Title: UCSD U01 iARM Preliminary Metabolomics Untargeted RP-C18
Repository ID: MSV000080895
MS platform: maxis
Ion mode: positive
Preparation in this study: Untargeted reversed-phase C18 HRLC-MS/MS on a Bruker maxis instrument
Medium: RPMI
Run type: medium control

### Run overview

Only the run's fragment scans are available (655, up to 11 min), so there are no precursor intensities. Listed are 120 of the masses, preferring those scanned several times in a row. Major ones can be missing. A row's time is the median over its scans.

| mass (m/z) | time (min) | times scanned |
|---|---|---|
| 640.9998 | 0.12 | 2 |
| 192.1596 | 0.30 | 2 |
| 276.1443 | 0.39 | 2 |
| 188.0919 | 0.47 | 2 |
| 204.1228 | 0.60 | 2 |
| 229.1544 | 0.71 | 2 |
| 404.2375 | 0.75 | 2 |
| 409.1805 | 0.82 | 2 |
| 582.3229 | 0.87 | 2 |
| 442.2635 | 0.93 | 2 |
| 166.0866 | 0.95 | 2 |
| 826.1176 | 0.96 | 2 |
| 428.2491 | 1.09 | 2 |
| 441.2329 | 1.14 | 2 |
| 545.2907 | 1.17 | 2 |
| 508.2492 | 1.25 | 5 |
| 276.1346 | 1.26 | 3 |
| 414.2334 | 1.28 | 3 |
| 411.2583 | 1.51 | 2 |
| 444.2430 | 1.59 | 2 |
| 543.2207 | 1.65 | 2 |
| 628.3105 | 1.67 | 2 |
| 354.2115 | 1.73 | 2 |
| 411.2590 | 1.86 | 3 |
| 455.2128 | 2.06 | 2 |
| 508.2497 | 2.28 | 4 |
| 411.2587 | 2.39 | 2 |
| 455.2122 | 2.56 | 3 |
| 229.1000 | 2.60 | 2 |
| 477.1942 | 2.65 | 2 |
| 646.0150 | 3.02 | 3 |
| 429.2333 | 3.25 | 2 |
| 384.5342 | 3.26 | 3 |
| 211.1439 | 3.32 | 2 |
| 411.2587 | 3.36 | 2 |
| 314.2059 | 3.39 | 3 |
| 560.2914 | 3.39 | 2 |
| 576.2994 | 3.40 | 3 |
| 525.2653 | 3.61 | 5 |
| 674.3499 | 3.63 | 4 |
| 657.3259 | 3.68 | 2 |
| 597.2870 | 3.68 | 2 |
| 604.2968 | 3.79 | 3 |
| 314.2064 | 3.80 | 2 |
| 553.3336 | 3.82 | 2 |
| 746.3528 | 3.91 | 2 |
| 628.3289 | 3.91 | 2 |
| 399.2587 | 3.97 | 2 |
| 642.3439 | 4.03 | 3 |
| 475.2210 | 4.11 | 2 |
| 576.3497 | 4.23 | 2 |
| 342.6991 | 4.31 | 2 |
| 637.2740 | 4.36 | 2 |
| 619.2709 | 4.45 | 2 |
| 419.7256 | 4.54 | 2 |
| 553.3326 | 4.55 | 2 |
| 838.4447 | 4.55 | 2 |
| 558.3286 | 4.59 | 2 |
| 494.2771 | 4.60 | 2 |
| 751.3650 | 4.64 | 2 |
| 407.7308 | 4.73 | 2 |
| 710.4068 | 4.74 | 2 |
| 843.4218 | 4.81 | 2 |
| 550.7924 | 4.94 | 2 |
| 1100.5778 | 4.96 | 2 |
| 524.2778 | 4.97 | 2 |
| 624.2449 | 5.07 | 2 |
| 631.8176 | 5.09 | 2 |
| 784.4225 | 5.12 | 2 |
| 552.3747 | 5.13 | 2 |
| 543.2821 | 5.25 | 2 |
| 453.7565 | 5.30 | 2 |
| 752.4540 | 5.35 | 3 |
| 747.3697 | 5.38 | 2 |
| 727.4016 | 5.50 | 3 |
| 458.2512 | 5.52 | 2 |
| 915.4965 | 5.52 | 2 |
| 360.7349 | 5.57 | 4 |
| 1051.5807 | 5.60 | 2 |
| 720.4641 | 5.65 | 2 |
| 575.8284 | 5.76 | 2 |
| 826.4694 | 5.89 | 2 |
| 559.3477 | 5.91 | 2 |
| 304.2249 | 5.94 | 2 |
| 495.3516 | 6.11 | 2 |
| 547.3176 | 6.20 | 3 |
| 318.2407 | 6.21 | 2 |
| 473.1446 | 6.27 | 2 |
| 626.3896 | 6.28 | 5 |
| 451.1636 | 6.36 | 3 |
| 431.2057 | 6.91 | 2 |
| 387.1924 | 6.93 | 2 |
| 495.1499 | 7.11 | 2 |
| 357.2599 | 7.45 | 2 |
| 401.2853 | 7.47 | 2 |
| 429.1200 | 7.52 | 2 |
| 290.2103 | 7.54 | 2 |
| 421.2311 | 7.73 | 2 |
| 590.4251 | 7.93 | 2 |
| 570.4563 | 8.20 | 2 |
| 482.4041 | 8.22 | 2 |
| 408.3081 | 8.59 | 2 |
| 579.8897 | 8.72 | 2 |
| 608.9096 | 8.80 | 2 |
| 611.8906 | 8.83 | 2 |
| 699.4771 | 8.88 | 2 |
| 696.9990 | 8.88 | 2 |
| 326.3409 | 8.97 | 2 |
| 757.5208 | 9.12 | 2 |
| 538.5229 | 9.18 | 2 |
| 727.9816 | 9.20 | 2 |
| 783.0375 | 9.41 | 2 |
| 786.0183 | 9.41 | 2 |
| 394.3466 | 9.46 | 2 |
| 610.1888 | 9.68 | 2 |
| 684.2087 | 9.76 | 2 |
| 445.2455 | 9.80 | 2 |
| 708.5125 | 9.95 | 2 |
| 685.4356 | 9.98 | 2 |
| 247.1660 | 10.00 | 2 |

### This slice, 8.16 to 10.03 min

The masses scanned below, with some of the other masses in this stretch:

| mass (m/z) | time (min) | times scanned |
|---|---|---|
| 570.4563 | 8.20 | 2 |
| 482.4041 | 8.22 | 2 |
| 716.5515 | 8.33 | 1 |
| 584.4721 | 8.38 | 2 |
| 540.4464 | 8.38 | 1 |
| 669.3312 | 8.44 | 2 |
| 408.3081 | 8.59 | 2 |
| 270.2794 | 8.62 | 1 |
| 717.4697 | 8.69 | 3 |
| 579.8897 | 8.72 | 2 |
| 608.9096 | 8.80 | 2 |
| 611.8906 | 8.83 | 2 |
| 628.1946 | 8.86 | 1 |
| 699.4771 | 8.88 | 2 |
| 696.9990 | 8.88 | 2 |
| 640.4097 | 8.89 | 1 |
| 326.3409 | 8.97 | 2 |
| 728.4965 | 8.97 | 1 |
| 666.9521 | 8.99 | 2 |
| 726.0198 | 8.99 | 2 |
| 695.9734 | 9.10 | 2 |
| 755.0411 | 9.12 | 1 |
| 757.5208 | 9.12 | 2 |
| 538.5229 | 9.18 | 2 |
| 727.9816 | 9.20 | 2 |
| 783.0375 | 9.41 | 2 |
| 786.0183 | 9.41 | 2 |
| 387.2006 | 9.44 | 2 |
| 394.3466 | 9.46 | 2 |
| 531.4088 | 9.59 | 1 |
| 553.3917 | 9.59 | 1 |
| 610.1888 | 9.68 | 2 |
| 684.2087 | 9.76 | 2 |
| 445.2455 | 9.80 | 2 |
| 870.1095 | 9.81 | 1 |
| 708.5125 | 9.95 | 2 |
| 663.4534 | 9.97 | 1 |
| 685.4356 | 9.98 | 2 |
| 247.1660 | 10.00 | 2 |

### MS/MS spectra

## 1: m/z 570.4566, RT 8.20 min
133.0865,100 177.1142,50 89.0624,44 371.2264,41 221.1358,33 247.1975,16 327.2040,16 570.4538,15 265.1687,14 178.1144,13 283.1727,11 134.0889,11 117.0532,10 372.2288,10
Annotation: Ion formula probably C29H64NO9+. Confidence 0.58.
Peaks: m/z 117.0532 C5H9O3+; m/z 133.0865 C6H13O3+; m/z 177.1142 C8H17O4+; m/z 221.1358 C17H17+; m/z 327.2040 C14H31O8+; m/z 371.2264 C16H35O9+; m/z 570.4538 precursor
Candidates for C29H60O9 [M+NH4]+, with the chance of each: CCCCCCCCCCCCCOCCOCCOCCOCCOCCOCCOCCOCCO (0.20); CC(C)CCCCCCCCCCOCCOCCOCCOCCOCCOCCOCCOCCO (0.08); other (0.72)

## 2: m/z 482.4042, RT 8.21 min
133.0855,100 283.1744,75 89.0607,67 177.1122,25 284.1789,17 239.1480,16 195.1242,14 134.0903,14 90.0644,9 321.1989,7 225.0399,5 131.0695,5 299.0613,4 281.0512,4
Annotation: C25H56NO7+; most likely C25H52O7 as [M+NH4]+. No structure assigned. Confidence 0.78.
Peaks: m/z 131.0695 C6H11O3+; m/z 195.1242 C8H19O5+; m/z 239.1480 C10H23O6+; m/z 283.1744 C12H27O7+
Candidates for C25H52O7 [M+NH4]+, with the chance of each: CCCCCCCCCCCCCOCCOCCOCCOCCOCCOCCO (0.13); CCCCCCCCCCCC(C)OCCOCCOCCOCCOCCOCCO (in silico) (0.07); other (0.80)

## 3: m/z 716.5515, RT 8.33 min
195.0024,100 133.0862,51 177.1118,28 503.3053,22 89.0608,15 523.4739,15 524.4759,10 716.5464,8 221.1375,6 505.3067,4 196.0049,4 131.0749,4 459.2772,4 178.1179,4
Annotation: Ion formula probably C36H78NO12+. Confidence 0.58.
Peaks: m/z 89.0608 C4H9O2+; m/z 133.0862 C6H13O3+; m/z 177.1118 C8H17O4+; m/z 221.1375 C10H21O5+; m/z 459.2772 C20H43O11+; m/z 503.3053 C22H47O12+; m/z 523.4739 C33H63O4+; m/z 716.5464 precursor

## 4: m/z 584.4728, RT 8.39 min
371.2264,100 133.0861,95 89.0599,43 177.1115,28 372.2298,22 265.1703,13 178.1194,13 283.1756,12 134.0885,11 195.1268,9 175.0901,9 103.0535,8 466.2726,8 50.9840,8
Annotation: [M+NH4]+ of C30H62O9; a weak lead is CCCCCCCCCCCCCCOCCOCCOCCOCCOCCOCCOCCOCCO or something close to it. Confidence 0.68.
Peaks: m/z 89.0599 C4H9O2+; m/z 103.0535 C8H7+; m/z 133.0861 C6H13O3+; m/z 177.1115 C8H17O4+; m/z 283.1756 C12H27O7+; m/z 371.2264 C16H35O9+

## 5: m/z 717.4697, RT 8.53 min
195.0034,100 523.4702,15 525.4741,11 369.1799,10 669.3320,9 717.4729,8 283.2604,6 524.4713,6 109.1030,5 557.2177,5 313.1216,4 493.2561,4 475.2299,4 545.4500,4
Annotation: Ion formula probably C36H71NaO10P+. Confidence 0.58. Class: Glycerophospholipids.
Peaks: m/z 109.1030 C8H13+; m/z 195.0034 C3H9NaO6P+; m/z 717.4729 precursor

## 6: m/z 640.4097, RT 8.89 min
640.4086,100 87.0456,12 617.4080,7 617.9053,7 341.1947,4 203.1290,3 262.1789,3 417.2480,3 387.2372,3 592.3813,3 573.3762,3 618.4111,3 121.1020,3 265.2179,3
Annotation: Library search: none. No confident formula. Small ions: 87.0456 C4H7O2+.

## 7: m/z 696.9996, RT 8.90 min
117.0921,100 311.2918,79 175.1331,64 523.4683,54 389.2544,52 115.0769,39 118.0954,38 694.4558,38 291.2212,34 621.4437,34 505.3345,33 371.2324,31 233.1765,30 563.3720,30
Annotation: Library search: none. No confident formula.

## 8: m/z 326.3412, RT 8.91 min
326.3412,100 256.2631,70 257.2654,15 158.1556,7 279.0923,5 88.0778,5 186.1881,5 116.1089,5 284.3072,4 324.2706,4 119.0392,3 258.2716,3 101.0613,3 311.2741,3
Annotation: [M+H]+ of C21H43NO; probably amylamine-C16:0, CCCCCCCCCCCCCCCC(=O)NCCCCC or a near isomer. Confidence 0.75. Class: Fatty Acyls.
Peaks: m/z 88.0778 C4H10NO+; m/z 116.1089 C6H14NO+; m/z 158.1556 C9H20NO+; m/z 186.1881 C11H24NO+; m/z 256.2631 C16H34NO+ (C5H10 lost); m/z 326.3412 precursor

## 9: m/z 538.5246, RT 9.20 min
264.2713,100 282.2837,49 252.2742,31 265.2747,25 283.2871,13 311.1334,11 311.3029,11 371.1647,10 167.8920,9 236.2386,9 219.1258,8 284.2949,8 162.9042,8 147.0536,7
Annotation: A weak lead: Cer 34:1;O2, C34H67NO3, [M+H]+.

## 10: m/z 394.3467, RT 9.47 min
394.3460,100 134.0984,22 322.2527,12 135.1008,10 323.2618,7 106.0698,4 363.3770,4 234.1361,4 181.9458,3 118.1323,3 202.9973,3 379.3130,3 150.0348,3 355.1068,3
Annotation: [M+H]+ of C28H43N; a weak lead is DODPA, CC(C)(C)CC(C)(C)c1ccc(Nc2ccc(C(C)(C)CC(C)(C)C)cc2)cc1 or something close to it.

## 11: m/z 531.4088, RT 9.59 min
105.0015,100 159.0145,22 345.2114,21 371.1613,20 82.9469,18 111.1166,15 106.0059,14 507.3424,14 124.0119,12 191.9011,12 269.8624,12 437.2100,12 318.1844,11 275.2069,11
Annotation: C30H59O5S+; most likely C30H58O5S as [M+H]+. No structure assigned.

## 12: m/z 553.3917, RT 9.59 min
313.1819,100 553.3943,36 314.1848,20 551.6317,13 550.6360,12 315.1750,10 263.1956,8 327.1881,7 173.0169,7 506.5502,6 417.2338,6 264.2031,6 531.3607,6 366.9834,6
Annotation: Elutes with scan 11, and the two masses fit one molecule, C30H58O5S, as [M+H]+ there and [M+Na]+ here. That would make the ion C30H58NaO5S+.

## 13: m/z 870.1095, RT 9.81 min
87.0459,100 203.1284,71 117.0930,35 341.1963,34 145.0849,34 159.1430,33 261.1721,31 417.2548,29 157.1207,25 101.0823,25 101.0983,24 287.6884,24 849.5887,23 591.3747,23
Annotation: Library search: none. No confident formula. Small ions: 117.0930 C6H13O2+, 101.0983 C6H13O+, 87.0459 C4H7O2+.

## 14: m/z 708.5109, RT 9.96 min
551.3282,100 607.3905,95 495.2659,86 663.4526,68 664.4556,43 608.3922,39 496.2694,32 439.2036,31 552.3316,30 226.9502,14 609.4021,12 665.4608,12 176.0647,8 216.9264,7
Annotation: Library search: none. Tentative formulas, best first: C37H76NO7P2+ 0.15. Precursor loses C2H7N to 663.4526.

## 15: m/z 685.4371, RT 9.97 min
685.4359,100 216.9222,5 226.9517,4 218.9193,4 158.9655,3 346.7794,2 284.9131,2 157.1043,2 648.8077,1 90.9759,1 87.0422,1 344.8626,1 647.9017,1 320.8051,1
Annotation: The ion is C42H63NaO4P+. This ion alone may not settle the call.

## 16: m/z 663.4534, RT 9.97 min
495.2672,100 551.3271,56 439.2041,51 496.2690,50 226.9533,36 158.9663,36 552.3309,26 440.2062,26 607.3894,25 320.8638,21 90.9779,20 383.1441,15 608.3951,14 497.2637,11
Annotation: Tentatively Tris(2,4-di-tert-butylphenyl)phosphate, CC(C)(C)c1ccc(OP(=O)(Oc2ccc(C(C)(C)C)cc2C(C)(C)C)Oc2ccc(C(C)(C)C)cc2C(C)(C)C)c(C(C)(C)C)c1 (C42H63O4P, [M+H]+). Confidence 0.52. Class: Organic phosphoric acids and derivatives.
Peaks: m/z 383.1441 C22H24O4P+; m/z 439.2041 C26H32O4P+; m/z 495.2672 C30H40O4P+; m/z 551.3271 C34H48O4P+; m/z 607.3894 C38H56O4P+ (C4H8 lost)
Candidates for C42H63O4P [M+H]+, with the chance of each: Tris(2,4-di-tert-butylphenyl)phosphate, CC(C)(C)c1ccc(OP(=O)(Oc2ccc(C(C)(C)C)cc2C(C)(C)C)Oc2ccc(C(C)(C)C)cc2C(C)(C)C)c(C(C)(C)C)c1 (0.52); tris(2,6-ditert-butylphenyl) phosphate, CC(C)(C)c1cccc(C(C)(C)C)c1OP(=O)(Oc1c(C(C)(C)C)cccc1C(C)(C)C)Oc1c(C(C)(C)C)cccc1C(C)(C)C (0.07); tris(2,5-ditert-butylphenyl) phosphate, CC(C)(C)c1ccc(C(C)(C)C)c(OP(=O)(Oc2cc(C(C)(C)C)ccc2C(C)(C)C)Oc2cc(C(C)(C)C)ccc2C(C)(C)C)c1 (0.03); other (0.38)

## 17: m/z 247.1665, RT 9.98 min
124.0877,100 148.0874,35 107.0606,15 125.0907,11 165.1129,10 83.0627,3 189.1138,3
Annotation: Ion formula probably C12H19N6+. Confidence 0.74.
Peaks: m/z 107.0606 C6H7N2+; m/z 124.0877 C6H10N3+; m/z 148.0874 C8H10N3+ (C4H9N3 lost); m/z 165.1129 C8H13N4+ (C4H6N2 lost)

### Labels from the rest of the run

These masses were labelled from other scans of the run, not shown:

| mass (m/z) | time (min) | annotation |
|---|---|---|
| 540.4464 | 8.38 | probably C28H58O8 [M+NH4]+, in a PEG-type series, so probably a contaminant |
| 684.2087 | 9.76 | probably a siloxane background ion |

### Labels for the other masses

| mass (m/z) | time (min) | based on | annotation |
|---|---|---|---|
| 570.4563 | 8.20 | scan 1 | tentatively C29H64NO9+ |
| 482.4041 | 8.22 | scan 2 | probably C25H52O7 [M+NH4]+ |
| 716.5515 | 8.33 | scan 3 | tentatively C36H78NO12+, in a PEG-type series, so probably a contaminant |
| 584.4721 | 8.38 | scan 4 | tentatively CCCCCCCCCCCCCCOCCOCCOCCOCCOCCOCCOCCOCCO or an isomer, C30H62O9 [M+NH4]+, usually a lab contaminant |
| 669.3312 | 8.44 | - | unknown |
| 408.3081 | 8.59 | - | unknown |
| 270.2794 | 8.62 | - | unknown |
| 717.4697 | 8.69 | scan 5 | tentatively C36H71NaO10P+ |
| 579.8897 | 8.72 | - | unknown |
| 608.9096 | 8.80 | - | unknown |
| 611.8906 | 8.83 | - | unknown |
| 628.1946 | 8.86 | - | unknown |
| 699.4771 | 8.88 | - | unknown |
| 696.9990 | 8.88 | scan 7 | unknown |
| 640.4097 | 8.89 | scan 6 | unknown |
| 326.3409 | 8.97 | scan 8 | likely amylamine-C16:0 or an isomer, C21H43NO [M+H]+, usually a lab contaminant |
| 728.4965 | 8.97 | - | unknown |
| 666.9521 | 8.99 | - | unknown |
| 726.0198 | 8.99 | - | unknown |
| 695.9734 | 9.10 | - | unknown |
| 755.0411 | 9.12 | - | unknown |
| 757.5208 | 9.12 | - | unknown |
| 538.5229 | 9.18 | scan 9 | tentatively Cer 34:1;O2, C34H67NO3 [M+H]+ |
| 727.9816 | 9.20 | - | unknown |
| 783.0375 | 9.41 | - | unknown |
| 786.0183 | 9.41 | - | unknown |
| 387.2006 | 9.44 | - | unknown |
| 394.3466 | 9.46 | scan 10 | tentatively DODPA or an isomer, C28H43N [M+H]+, usually a lab contaminant |
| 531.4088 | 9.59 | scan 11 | probably C30H58O5S [M+H]+ |
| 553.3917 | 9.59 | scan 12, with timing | probably [M+Na]+ of the molecule that gives 531.4088 (C30H58O5S) |
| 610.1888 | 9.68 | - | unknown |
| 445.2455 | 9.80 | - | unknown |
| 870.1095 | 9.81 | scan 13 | unknown |
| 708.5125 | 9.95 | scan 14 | unknown |
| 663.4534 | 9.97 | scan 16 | tentatively Tris(2,4-di-tert-butylphenyl)phosphate, C42H63O4P [M+H]+, usually a lab contaminant |
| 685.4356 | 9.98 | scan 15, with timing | probably [M+Na]+ of the molecule that gives 663.4534 (tentatively Tris(2,4-di-tert-butylphenyl)phosphate), usually a lab contaminant |
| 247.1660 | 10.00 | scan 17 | tentatively C12H19N6+ |

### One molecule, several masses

- At 9.59 min, 2 masses probably come from one molecule, C30H58O5S: 531.4088 [M+H]+ and 553.3917 [M+Na]+.
- At 9.97 min, 2 masses probably come from one molecule, tentatively Tris(2,4-di-tert-butylphenyl)phosphate (C42H63O4P), usually a lab contaminant: 663.4534 [M+H]+ and 685.4356 [M+Na]+.